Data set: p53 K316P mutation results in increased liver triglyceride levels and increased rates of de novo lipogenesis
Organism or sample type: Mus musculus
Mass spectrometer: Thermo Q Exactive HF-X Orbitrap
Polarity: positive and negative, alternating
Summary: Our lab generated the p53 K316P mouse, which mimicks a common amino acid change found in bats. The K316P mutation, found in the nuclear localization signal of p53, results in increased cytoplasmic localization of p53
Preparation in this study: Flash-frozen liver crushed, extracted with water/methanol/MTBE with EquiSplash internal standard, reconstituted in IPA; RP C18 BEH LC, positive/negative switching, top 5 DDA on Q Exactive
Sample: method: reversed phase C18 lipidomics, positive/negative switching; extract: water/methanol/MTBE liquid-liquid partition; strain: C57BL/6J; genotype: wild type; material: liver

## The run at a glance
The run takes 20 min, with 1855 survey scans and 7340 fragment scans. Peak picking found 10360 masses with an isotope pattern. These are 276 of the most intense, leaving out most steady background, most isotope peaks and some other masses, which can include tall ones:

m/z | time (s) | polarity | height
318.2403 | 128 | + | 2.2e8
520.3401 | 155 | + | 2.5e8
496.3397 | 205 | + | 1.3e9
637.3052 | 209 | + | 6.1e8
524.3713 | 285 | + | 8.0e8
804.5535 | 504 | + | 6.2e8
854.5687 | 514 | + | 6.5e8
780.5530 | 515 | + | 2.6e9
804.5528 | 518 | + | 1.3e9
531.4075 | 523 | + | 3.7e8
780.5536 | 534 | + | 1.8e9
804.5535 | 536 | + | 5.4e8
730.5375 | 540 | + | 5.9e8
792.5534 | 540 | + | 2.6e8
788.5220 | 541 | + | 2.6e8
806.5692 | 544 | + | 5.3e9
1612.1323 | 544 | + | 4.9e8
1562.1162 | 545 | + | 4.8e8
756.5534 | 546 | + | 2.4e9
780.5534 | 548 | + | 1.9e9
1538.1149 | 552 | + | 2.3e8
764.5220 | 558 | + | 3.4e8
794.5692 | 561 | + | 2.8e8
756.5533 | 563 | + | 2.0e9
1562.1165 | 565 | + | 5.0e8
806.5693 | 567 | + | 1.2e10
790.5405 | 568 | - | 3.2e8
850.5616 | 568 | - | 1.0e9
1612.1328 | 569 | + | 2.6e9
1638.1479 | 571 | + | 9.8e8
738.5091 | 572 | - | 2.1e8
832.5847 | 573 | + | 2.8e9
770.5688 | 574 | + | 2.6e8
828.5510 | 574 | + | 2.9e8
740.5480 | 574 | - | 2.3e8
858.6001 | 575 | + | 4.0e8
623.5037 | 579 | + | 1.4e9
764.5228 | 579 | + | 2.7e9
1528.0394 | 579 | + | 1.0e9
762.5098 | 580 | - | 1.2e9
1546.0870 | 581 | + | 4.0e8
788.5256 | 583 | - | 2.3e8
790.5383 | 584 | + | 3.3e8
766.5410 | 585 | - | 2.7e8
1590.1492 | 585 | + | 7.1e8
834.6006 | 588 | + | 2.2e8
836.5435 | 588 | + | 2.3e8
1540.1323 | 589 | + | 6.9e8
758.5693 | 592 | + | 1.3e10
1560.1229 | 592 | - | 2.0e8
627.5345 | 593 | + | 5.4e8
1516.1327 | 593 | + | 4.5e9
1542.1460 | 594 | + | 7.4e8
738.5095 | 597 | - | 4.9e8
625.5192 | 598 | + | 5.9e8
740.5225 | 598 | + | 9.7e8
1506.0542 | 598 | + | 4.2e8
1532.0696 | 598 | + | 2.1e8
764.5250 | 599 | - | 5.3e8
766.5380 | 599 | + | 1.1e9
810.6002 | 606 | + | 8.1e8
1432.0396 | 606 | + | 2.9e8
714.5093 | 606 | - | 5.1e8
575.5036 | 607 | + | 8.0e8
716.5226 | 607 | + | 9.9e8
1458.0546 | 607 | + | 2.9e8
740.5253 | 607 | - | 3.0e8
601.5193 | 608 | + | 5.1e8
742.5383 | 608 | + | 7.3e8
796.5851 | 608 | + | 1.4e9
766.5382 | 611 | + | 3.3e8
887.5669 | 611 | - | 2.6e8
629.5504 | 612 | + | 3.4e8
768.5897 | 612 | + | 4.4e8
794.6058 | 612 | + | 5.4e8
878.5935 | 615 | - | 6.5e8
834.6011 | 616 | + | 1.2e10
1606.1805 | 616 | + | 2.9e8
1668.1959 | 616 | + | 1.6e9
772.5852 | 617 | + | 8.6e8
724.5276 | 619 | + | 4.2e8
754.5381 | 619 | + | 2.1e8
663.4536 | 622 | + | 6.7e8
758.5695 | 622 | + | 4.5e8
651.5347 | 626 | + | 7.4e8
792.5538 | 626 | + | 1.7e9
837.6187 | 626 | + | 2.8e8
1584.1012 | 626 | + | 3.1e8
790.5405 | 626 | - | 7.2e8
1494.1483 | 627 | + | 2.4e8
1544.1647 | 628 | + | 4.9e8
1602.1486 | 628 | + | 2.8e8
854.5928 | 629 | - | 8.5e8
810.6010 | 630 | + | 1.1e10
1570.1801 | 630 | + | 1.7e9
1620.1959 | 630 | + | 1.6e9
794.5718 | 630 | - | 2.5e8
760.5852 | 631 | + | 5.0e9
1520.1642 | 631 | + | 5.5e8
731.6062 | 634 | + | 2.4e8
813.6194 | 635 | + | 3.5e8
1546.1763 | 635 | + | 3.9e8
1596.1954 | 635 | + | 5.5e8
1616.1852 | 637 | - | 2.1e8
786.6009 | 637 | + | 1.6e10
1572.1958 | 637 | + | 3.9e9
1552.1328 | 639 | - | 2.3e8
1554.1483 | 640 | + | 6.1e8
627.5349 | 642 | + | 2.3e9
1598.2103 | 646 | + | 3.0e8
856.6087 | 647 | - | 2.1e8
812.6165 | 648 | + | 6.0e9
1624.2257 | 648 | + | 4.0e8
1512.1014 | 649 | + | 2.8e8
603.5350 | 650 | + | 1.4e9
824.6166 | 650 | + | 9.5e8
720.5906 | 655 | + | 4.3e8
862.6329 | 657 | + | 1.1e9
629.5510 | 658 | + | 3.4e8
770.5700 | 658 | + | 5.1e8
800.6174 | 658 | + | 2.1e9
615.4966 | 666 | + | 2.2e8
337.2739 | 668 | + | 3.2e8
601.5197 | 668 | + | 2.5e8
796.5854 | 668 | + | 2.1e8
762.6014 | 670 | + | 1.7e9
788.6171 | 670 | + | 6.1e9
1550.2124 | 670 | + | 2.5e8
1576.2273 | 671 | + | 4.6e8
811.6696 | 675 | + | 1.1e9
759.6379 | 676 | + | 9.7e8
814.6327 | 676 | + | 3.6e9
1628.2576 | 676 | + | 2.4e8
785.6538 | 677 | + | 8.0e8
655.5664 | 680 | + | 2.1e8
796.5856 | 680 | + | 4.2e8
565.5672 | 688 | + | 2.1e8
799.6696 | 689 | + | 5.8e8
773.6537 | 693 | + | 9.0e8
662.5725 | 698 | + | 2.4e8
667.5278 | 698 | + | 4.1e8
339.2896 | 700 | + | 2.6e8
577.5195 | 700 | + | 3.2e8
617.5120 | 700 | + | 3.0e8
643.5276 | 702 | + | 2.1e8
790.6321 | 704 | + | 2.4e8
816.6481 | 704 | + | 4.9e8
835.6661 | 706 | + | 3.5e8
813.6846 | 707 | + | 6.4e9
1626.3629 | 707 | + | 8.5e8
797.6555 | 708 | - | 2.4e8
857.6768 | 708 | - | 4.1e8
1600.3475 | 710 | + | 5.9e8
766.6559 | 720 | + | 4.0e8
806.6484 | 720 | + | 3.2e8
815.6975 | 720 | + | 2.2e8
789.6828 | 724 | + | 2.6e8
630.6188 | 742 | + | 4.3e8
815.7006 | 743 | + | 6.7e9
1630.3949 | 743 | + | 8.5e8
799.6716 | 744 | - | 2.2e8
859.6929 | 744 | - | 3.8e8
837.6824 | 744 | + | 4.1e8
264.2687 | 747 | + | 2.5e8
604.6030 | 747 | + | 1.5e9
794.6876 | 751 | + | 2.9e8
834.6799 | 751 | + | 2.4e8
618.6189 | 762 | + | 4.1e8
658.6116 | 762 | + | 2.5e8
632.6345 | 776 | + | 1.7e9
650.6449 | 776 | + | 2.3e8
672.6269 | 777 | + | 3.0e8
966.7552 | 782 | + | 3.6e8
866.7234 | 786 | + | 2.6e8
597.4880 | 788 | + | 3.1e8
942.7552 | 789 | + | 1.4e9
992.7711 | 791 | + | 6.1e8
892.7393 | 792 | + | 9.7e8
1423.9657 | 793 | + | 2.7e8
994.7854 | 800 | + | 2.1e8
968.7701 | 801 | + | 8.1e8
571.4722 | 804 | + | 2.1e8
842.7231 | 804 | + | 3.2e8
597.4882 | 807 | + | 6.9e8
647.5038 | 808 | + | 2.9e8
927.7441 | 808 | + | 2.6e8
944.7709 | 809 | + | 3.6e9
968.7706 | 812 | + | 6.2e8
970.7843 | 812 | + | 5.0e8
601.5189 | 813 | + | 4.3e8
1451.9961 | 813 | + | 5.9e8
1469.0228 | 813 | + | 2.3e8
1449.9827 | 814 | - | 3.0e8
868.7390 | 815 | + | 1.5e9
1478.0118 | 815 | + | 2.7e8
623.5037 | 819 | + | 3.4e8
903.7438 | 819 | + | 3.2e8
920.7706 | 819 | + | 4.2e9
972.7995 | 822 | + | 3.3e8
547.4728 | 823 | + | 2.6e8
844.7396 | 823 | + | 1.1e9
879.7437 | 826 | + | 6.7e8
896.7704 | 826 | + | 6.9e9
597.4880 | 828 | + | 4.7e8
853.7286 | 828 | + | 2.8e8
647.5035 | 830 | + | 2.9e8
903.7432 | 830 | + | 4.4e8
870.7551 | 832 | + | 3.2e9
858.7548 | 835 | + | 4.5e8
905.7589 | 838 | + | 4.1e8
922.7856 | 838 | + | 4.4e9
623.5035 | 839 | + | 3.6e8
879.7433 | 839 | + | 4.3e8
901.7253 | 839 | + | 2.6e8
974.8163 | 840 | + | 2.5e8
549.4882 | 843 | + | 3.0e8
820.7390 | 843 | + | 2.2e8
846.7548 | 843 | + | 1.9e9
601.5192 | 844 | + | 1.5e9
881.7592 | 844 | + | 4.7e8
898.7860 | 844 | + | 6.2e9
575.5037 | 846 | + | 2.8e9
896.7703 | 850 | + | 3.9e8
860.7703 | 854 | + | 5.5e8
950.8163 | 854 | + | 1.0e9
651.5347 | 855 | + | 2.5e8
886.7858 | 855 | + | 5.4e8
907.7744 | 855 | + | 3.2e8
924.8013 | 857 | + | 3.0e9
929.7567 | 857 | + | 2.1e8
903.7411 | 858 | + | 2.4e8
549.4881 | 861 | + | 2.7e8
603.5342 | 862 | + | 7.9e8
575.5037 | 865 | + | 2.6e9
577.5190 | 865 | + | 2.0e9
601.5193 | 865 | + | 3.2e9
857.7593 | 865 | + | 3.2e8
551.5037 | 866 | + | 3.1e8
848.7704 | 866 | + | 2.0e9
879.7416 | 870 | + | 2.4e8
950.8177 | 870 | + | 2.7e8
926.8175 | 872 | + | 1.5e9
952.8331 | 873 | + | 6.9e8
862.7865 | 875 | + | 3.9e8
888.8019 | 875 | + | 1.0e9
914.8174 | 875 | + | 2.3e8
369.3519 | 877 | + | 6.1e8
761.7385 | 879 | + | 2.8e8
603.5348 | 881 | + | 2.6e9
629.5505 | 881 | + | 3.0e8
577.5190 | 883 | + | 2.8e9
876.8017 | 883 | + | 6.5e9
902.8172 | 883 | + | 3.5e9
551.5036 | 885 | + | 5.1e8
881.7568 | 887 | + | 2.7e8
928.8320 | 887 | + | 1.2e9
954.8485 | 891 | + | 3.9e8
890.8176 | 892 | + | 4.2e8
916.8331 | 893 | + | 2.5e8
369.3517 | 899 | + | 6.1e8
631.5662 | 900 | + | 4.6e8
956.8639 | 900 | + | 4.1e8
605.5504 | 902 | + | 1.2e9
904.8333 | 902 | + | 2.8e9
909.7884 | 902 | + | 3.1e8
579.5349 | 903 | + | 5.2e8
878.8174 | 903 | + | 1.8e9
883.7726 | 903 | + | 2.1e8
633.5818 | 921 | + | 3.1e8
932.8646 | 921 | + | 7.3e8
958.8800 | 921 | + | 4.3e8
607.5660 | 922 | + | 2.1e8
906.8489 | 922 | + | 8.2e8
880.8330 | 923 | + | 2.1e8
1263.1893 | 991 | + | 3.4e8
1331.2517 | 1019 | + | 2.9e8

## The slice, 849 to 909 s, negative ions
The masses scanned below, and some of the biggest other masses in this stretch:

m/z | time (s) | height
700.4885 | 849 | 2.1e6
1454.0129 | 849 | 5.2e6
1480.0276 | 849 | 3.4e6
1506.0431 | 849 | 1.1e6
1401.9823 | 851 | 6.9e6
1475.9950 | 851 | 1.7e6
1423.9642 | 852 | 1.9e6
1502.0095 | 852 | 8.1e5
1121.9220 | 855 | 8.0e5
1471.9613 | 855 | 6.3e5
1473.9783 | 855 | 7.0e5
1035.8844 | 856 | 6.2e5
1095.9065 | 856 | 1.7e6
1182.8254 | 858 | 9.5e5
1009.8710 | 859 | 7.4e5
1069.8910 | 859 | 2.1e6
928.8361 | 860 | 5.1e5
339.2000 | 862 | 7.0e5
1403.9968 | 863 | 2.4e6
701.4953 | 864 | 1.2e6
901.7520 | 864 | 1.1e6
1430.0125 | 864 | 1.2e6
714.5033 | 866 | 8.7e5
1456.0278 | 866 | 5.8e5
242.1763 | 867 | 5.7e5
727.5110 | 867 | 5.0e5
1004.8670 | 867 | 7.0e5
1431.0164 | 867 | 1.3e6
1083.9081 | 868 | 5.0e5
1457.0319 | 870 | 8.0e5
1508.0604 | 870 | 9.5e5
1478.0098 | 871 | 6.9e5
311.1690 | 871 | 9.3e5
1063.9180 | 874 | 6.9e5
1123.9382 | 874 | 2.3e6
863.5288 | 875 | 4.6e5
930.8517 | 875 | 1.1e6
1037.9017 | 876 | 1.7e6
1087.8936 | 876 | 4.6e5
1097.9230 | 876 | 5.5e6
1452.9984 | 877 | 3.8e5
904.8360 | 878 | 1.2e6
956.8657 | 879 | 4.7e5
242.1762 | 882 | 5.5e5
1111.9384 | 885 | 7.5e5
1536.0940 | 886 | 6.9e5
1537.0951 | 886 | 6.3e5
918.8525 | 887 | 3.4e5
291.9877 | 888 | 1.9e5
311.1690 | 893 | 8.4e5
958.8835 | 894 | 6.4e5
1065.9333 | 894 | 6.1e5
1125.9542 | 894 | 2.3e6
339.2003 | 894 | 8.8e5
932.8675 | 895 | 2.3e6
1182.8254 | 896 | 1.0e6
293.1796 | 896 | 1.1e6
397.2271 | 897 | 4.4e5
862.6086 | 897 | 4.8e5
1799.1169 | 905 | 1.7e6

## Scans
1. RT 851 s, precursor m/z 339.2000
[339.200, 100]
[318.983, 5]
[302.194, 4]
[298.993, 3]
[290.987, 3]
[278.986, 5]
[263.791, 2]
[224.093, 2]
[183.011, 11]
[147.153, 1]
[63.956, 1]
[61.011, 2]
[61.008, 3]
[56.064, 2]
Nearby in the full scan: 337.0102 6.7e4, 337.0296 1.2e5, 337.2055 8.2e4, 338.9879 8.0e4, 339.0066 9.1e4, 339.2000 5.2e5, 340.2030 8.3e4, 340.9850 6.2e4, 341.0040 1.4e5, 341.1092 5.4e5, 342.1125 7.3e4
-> C19H31O3S-; most likely C19H32O3S as [M-H]-. No structure assigned.

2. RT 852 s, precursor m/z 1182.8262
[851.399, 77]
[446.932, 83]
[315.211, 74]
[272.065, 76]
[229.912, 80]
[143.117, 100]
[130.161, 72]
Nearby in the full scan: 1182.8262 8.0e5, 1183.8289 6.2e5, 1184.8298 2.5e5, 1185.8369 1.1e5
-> Best ion formula, uncertain: C62H108N11O11-. Another ion of the same compound would help confirm this.

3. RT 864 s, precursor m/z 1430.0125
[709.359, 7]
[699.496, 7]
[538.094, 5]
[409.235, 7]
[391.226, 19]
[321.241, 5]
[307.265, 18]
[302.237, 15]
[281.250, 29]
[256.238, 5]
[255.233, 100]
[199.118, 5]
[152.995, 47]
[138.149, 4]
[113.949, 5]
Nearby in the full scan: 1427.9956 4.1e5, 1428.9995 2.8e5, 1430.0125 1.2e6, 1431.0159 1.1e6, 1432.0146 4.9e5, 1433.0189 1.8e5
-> Best ion formula, uncertain: C79H147O17P2-. This scan alone may not settle the call.

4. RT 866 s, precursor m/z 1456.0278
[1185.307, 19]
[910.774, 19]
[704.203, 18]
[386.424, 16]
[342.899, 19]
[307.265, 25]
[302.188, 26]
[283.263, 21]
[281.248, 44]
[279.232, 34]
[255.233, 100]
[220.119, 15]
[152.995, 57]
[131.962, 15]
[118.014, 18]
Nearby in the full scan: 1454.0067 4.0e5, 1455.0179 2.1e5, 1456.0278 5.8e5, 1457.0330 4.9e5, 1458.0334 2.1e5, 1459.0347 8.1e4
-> Best ion formula, uncertain: C81H149O17P2-.

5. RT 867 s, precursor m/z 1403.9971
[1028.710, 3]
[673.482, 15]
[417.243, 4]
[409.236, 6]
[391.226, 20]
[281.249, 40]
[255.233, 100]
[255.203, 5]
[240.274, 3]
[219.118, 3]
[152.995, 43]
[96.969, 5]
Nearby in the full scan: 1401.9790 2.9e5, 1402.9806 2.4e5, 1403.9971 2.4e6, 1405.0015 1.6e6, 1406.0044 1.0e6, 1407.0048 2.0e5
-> C77H145O17P2-; most likely C77H146O17P2 as [M-H]-. No structure assigned. This scan alone may not settle the call.
Fragment ions:
255.233 C16H31O2-
281.249 C18H33O2-
391.226 C19H36O6P-

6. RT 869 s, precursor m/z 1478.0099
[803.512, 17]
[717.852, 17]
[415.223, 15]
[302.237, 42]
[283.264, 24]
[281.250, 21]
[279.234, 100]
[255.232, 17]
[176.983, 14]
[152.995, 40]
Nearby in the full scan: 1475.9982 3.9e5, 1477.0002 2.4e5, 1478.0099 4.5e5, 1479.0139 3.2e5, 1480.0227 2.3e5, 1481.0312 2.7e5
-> Best ion formula, uncertain: C83H147O17P2-. This scan alone may not settle the call.

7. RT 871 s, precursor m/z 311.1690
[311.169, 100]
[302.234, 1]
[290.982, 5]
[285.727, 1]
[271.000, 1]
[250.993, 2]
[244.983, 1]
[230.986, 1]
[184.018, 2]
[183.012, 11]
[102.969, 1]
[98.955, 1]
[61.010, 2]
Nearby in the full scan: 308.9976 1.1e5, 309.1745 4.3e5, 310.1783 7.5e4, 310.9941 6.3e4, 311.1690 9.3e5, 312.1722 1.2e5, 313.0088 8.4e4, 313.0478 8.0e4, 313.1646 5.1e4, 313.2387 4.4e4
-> The ion is C17H27O3S-.

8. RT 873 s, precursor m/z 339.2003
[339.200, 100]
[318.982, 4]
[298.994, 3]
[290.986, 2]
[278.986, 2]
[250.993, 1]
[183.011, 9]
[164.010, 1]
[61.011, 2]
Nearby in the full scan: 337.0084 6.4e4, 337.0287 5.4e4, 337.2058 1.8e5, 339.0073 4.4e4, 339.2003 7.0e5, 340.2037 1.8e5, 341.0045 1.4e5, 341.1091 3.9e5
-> C19H31O3S-; most likely C19H32O3S as [M-H]-. No structure assigned.

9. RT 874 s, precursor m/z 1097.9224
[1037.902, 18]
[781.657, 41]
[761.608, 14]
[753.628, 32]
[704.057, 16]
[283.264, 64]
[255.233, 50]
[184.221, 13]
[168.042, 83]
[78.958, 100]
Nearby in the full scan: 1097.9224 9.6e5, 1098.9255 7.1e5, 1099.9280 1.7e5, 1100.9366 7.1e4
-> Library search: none. Formula: undetermined. Mass differences fit C2H4O2 to 1037.902. Low-mass fragments fit 168.042 C6H6N3O3-.

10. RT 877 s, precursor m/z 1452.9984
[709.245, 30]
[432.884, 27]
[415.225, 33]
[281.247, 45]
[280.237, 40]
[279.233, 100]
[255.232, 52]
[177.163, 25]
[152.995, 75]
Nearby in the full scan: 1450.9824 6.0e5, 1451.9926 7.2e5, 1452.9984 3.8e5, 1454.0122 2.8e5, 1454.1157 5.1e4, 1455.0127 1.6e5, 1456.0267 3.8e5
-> Best ion formula, uncertain: C81H145O17P2-. The selected precursor is its M+1 isotope peak.

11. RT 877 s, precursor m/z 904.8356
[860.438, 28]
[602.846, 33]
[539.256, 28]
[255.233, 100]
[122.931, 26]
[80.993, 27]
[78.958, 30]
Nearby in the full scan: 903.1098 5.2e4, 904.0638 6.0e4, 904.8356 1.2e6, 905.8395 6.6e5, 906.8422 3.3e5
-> Best ion formula, uncertain: C57H110NO6-. Some main peaks are unassigned, so the spectrum may be mixed.

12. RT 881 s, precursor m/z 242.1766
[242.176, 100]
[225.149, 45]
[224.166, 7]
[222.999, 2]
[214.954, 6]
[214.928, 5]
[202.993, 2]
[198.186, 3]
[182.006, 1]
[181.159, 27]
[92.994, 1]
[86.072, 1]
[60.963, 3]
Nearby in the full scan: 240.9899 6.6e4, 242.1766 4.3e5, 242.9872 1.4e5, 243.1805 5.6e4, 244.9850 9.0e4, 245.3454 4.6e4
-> C13H24NO3-; most likely C13H25NO3 as [M-H]-. No structure assigned. Class: Fatty Acyls. This scan alone may not settle the call.
Candidates for C13H25NO3 [M-H]-, with the chance of each:
13-amino-13-oxotridecanoic acid, NC(=O)CCCCCCCCCCCC(=O)O (in silico) (0.16)
other (0.84)
Fragment ions:
198.186 C12H24NO-
224.166 C13H22NO2-
225.149 C13H21O3-
242.176 C13H24NO3- precursor

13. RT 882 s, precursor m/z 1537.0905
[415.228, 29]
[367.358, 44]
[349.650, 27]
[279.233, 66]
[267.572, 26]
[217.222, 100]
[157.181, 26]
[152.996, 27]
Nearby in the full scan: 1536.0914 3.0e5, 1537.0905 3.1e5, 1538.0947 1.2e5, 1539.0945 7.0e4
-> Best ion formula, uncertain: C87H157O17P2-. The selected precursor is its M+1 isotope peak.

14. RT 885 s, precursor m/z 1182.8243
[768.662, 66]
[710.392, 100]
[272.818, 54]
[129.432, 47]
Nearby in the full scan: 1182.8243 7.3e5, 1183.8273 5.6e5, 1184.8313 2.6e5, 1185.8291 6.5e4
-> Best ion formula, uncertain: C62H108N11O11-. Another ion of the same compound would help confirm this.

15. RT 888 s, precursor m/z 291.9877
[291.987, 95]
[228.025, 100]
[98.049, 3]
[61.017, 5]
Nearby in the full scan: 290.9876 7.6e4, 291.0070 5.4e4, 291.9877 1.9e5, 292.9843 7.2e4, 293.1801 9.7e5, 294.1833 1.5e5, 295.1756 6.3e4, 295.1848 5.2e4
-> Best ion formula, uncertain: C8H4F6NO2S-. Class: Benzene and substituted derivatives.
Candidates for C8H5F6NO2S [M-H]-, with the chance of each:
3,5-bis(trifluoromethyl)benzenesulfonamide, NS(=O)(=O)c1cc(C(F)(F)F)cc(C(F)(F)F)c1 (0.12)
1-(sulfinoamino)-3,5-bis(trifluoromethyl)benzene, O=S(O)Nc1cc(C(F)(F)F)cc(C(F)(F)F)c1 (0.04)
other (0.84)
Fragment ions:
228.025 C8H4F6N-
291.987 C8H4F6NO2S- precursor

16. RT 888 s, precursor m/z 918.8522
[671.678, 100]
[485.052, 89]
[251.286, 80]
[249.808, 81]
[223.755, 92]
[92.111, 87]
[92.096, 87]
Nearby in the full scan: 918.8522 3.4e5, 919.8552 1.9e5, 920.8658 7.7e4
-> Best ion formula, uncertain: C58H112NO6-. This scan alone may not settle the call. Some main peaks are unassigned, so the spectrum may be mixed.

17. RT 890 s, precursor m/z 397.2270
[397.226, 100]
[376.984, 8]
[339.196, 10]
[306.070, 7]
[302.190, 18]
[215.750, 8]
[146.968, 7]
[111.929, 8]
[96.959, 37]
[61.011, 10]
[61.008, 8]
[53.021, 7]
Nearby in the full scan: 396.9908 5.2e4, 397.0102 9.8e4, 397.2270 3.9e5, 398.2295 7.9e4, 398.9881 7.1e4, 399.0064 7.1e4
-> Best ion formula, uncertain: C18H37O7S-. Another ion of the same compound would help confirm this.

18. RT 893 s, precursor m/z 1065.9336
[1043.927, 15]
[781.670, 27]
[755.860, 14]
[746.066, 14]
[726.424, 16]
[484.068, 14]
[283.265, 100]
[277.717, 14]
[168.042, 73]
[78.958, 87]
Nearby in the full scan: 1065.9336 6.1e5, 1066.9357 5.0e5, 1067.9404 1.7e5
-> Best ion formula, uncertain: C64H126N2O7P-. Another ion of the same compound would help confirm this.

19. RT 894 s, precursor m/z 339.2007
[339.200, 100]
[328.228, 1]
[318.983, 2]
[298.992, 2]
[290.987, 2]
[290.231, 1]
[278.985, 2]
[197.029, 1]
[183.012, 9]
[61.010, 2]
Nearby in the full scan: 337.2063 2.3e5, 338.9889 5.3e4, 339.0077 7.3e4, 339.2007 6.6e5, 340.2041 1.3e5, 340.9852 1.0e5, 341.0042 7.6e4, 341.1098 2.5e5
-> C19H31O3S-; most likely C19H32O3S as [M-H]-. No structure assigned.

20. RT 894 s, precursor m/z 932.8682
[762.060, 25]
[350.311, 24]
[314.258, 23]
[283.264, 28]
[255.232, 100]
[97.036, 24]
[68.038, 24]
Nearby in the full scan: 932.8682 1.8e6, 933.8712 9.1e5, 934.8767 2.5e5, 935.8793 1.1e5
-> Best ion formula, uncertain: C59H114NO6-. This scan alone may not settle the call.

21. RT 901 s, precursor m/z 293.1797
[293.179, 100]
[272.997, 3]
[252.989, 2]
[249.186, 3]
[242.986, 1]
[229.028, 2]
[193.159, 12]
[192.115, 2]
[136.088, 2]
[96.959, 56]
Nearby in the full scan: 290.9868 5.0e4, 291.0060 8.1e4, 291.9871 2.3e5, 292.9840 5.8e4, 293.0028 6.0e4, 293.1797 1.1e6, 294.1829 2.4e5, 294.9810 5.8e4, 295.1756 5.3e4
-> C14H29O4S-; most likely C14H30O4S as [M-H]-. No structure assigned.

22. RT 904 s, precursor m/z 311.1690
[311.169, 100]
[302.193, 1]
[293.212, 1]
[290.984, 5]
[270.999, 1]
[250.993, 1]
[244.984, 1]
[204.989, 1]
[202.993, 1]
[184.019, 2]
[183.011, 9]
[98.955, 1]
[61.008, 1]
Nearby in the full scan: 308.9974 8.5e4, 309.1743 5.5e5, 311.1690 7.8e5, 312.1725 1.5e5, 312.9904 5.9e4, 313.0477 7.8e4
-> The ion is C17H27O3S-.

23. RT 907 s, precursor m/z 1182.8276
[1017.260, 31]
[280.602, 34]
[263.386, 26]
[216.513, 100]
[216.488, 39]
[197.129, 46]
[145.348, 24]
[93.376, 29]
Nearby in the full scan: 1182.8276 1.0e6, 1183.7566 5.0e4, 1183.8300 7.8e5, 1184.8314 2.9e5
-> Best ion formula, uncertain: C62H108N11O11-. Another ion of the same compound would help confirm this. Some main peaks are unassigned, so the spectrum may be mixed.

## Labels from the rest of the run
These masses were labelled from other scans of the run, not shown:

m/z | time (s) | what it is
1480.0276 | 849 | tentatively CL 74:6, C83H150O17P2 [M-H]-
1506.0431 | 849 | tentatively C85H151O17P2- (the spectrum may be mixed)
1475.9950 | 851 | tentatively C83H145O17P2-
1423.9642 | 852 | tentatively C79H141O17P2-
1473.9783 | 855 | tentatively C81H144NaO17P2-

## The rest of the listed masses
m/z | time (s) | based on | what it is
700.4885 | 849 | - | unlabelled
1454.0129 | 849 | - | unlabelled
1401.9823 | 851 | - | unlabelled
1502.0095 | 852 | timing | probably [M+Na-2H]- of the molecule that gives 1480.0276 (tentatively CL 74:6)
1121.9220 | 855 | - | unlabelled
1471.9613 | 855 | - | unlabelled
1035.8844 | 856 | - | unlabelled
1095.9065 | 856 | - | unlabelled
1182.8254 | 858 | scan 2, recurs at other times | tentatively C62H108N11O11- (perhaps background, or a peak's tail)
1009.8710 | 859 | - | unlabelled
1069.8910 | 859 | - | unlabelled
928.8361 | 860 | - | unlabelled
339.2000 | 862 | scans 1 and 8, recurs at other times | probably C19H32O3S [M-H]- (perhaps background, or a peak's tail)
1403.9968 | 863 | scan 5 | probably C77H146O17P2 [M-H]-
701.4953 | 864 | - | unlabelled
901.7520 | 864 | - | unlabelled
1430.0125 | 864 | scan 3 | tentatively C79H147O17P2-
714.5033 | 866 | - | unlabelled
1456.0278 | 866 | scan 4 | tentatively C81H149O17P2-
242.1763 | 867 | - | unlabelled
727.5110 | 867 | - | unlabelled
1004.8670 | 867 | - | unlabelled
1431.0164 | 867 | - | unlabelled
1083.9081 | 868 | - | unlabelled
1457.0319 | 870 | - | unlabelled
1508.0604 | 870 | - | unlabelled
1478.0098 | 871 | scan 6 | tentatively C83H147O17P2-
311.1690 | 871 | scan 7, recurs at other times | probably C17H27O3S- (perhaps background, or a peak's tail)
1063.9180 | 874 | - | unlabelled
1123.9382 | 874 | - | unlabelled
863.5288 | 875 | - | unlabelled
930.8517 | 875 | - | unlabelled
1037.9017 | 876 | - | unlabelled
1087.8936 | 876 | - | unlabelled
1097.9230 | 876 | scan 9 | unlabelled
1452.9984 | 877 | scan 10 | perhaps an isotope peak of C81H145O17P2-
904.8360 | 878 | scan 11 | tentatively C57H110NO6- (the spectrum may be mixed)
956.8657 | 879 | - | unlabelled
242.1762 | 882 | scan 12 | probably C13H25NO3 [M-H]-
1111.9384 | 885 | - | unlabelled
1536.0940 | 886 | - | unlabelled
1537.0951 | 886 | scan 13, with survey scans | probably an isotope peak of 1536.0940
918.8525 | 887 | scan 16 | tentatively C58H112NO6- (the spectrum may be mixed)
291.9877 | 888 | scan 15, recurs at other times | tentatively C8H4F6NO2S- (perhaps background, or a peak's tail)
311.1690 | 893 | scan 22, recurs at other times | probably C17H27O3S- (perhaps background, or a peak's tail)
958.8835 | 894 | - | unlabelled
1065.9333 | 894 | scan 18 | tentatively C64H126N2O7P-
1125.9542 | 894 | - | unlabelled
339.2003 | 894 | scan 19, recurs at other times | probably C19H32O3S [M-H]- (perhaps background, or a peak's tail)
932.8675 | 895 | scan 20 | tentatively C59H114NO6-
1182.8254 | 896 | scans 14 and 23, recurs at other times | tentatively C62H108N11O11- (perhaps background, or a peak's tail)
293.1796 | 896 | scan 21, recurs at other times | probably C14H30O4S [M-H]- (perhaps background, or a peak's tail)
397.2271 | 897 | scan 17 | tentatively C18H37O7S-
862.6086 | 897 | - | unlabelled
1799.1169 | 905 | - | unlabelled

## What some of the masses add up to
- At 849 s, 2 masses probably come from one molecule, tentatively CL 74:6 (C83H150O17P2): 1480.0276 [M-H]- and 1502.0095 [M+Na-2H]-.